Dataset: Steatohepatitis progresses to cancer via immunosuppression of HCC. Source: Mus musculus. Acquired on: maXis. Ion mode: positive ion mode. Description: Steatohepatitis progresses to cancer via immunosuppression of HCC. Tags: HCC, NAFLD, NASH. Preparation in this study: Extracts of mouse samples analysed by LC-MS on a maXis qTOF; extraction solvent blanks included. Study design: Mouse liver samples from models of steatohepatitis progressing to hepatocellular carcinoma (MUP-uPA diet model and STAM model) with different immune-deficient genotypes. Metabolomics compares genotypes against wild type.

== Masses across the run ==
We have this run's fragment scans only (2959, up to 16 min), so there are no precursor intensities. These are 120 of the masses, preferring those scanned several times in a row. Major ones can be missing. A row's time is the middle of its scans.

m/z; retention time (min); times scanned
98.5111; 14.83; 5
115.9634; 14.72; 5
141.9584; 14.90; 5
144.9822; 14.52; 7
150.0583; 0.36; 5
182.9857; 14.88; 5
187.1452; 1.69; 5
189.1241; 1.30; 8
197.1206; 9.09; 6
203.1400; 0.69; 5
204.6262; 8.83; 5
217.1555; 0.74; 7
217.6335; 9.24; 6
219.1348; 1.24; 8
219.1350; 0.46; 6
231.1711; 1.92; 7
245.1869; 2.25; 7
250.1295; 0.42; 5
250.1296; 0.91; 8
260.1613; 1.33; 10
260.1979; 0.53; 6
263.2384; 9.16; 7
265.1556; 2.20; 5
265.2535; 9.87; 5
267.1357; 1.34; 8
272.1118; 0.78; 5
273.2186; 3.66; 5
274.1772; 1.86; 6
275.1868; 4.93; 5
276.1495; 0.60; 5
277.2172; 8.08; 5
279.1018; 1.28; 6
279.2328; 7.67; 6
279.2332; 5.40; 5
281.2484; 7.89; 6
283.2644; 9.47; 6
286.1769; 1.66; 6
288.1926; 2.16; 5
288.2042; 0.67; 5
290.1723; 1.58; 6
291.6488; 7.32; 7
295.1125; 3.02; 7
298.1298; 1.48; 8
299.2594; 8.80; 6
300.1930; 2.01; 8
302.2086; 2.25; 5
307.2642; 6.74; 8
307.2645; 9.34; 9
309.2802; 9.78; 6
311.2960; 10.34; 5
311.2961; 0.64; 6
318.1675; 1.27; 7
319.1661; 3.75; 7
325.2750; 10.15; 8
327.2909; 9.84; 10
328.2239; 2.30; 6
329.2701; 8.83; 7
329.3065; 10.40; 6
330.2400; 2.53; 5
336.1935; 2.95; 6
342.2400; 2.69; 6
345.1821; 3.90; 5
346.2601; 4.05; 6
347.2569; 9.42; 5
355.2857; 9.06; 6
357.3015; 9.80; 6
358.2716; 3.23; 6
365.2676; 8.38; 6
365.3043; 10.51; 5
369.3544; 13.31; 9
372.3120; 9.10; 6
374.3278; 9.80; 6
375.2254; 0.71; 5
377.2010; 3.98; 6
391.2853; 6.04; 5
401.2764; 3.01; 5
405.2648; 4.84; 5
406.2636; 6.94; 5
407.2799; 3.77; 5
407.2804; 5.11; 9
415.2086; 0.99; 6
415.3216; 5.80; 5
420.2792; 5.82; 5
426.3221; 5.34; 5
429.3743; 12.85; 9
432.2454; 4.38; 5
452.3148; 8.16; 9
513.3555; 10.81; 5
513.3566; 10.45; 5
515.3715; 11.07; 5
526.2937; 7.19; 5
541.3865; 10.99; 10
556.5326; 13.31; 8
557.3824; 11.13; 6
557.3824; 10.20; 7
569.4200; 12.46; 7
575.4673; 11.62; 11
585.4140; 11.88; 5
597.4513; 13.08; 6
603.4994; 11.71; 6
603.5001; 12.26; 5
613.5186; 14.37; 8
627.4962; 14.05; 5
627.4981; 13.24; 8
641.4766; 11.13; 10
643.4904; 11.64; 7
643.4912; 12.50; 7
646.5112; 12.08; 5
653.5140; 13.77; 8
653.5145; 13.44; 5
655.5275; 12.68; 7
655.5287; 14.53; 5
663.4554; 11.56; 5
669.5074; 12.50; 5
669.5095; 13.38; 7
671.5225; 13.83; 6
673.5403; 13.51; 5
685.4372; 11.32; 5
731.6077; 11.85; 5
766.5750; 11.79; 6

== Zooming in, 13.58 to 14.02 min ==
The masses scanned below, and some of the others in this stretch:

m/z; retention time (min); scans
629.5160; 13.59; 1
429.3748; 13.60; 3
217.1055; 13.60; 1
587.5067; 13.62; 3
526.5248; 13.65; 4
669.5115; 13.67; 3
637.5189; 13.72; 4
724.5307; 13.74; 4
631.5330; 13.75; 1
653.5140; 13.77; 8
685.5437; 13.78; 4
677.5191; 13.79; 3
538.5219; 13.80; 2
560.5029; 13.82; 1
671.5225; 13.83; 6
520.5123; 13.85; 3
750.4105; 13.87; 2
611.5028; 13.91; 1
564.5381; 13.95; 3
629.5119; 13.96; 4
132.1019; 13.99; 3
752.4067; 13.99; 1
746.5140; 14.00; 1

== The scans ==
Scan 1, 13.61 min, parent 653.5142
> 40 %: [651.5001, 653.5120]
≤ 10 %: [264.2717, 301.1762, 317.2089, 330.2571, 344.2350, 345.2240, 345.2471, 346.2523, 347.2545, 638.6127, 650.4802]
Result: Tentative composition C40H70NaO5+. Another ion of the same compound would help confirm this.

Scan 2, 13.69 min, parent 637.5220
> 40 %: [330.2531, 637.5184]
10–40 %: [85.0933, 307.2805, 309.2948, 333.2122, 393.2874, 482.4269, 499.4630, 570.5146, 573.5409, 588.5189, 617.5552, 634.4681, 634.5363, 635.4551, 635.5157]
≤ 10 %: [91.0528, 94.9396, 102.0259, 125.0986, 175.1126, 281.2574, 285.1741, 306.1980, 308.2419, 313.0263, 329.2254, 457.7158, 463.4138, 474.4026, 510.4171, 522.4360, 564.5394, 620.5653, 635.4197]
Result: Tentative composition C40H70NaO4+. Another ion of the same compound would help confirm this.

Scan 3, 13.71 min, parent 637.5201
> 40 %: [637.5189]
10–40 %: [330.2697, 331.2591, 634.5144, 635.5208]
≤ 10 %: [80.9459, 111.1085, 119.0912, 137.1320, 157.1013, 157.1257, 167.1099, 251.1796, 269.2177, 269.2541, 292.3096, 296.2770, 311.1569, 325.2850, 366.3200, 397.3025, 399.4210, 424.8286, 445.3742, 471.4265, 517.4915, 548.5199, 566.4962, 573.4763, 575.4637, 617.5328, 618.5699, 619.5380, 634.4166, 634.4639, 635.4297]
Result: Tentative composition C40H70NaO4+. Another ion of the same compound would help confirm this.

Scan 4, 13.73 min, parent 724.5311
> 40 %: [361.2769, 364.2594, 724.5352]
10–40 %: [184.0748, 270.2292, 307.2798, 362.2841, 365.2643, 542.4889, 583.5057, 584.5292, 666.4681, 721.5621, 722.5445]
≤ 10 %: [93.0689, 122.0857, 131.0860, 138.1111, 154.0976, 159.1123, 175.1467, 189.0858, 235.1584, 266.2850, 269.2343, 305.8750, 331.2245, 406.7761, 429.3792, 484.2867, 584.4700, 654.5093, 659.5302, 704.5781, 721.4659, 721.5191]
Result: Low-mass fragments fit 131.0860 C10H11+. Formula: undetermined. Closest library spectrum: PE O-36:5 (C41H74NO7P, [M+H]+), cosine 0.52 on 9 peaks; too weak to name it.

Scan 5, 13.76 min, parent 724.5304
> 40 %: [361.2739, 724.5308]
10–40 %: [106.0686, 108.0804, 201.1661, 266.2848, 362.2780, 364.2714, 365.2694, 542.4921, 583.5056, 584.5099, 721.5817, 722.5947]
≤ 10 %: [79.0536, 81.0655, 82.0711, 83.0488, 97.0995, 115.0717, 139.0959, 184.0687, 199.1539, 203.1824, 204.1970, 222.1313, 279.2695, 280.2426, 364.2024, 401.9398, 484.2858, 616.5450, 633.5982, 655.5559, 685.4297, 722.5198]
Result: Low-mass fragments fit 108.0804 C7H10N+, 83.0488 C5H7O+, 79.0536 C6H7+. Formula: undetermined. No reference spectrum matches.

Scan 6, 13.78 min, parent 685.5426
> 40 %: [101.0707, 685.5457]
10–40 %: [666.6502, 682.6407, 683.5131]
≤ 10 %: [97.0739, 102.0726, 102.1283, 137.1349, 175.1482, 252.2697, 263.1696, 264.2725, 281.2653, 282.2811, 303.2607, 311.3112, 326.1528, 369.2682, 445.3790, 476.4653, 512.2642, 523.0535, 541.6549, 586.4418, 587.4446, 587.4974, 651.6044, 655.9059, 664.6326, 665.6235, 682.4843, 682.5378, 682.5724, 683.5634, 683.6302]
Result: Low-mass fragments fit 102.1283 C6H16N+, 101.0707 C4H9N2O+. Formula: undetermined. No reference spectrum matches.

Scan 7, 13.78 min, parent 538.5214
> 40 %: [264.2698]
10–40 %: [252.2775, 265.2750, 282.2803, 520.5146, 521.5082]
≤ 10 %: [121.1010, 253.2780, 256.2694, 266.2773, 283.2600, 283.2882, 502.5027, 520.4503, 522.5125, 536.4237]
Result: The fragments point to ceramide: Cer 18:1;O2/16:0, C34H67NO3, [M+H]+.

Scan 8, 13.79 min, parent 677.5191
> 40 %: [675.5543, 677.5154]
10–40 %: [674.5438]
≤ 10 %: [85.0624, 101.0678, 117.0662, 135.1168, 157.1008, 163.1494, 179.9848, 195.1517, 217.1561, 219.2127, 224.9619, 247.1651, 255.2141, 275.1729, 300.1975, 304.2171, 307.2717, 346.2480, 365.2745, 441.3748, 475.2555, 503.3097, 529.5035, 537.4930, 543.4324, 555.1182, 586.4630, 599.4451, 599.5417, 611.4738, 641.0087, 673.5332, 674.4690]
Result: Low-mass fragments fit 157.1008 C12H13+, 135.1168 C10H15+. Formula: undetermined. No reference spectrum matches.

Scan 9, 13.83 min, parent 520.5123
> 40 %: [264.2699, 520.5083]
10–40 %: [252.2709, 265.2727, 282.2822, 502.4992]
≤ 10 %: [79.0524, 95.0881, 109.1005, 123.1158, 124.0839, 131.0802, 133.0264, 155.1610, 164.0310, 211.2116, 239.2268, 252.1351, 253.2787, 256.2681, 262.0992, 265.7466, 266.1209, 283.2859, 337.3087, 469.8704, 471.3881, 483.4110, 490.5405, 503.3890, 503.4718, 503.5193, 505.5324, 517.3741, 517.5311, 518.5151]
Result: Comes out with scan 7, and together they fit one molecule, C34H67NO3, as [M+H]+ there and [M+H-H2O]+ here. So this ion is probably C34H66NO2+.

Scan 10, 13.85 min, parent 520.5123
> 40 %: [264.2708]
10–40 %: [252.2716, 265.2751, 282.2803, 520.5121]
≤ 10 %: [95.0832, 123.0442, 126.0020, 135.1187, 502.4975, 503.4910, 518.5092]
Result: Elutes with scan 7, and together they fit one molecule, C34H67NO3, as [M+H]+ there and [M+H-H2O]+ here. So this ion is probably C34H66NO2+.

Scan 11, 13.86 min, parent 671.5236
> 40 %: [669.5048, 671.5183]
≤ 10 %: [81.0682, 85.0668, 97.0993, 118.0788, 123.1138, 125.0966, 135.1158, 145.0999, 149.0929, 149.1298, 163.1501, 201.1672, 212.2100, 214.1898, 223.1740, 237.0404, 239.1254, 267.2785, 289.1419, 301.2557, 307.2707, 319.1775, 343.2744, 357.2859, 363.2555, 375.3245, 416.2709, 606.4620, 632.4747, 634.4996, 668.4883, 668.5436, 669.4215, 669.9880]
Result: Tentative composition C40H72NaO6+.

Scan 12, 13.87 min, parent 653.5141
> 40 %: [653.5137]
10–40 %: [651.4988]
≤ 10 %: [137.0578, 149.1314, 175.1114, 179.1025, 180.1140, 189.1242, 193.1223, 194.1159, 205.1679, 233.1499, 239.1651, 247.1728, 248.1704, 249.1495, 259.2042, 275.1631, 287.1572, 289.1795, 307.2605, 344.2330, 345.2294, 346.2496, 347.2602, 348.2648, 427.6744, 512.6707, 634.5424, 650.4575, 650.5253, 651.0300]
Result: Tentative composition C40H70NaO5+. Another ion of the same compound would help confirm this.

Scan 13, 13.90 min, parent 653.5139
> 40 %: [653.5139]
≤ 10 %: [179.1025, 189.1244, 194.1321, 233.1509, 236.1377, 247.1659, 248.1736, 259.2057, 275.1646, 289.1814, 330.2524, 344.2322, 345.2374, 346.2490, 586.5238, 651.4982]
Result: Tentative composition C40H70NaO5+. Another ion of the same compound would help confirm this.

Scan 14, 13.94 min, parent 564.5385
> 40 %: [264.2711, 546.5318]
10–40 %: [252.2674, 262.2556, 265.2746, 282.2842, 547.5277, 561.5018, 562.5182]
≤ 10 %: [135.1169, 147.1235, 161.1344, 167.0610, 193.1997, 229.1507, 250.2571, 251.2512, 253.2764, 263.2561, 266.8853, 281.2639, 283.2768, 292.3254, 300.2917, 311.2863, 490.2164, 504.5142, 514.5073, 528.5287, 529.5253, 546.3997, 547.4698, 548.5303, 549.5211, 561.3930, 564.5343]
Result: The ion is C36H70NO3+. This scan alone may not settle the call.

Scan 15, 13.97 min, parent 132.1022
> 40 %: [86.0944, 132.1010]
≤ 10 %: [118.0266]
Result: The ion is C6H14NO2+. This scan alone may not settle the call.

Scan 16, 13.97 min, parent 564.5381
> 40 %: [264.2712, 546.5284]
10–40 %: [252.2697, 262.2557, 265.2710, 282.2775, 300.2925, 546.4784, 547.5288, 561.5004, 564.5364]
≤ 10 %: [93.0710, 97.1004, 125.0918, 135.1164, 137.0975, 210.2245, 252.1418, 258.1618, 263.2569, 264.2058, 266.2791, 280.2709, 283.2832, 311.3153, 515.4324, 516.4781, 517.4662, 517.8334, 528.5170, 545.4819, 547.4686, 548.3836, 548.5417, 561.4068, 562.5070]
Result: The ion is C36H70NO3+.

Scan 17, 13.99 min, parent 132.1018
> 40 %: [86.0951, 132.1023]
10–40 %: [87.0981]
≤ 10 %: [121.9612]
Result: Tentative composition C6H14NO2+.

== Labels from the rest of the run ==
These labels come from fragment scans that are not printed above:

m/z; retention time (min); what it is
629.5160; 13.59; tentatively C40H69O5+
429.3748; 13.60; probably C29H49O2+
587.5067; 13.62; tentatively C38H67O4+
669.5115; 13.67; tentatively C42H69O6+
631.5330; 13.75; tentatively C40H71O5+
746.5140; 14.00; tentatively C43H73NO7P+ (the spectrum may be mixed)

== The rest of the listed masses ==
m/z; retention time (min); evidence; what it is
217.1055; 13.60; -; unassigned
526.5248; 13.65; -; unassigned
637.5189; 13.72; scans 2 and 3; tentatively C40H70NaO4+
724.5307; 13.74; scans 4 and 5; unassigned
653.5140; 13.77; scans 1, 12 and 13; tentatively C40H70NaO5+
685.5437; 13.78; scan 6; unassigned
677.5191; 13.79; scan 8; unassigned
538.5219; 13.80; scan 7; Cer 18:1;O2/16:0, C34H67NO3 [M+H]+
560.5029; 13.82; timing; probably [M+Na]+ of the molecule that gives 538.5219 (Cer 18:1;O2/16:0)
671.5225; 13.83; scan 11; tentatively C40H72NaO6+
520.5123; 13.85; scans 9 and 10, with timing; probably [M+H-H2O]+ of the molecule that gives 538.5219 (Cer 18:1;O2/16:0)
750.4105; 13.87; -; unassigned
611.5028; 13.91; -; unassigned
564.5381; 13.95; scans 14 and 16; probably C36H70NO3+
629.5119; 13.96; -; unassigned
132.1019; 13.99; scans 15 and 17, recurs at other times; probably C6H14NO2+ (perhaps background, or a peak's tail)
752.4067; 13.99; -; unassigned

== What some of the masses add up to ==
- At 13.80 min, 3 masses probably come from one molecule, Cer 18:1;O2/16:0 (C34H67NO3): 538.5219 [M+H]+, 560.5029 [M+Na]+ and 520.5123 [M+H-H2O]+.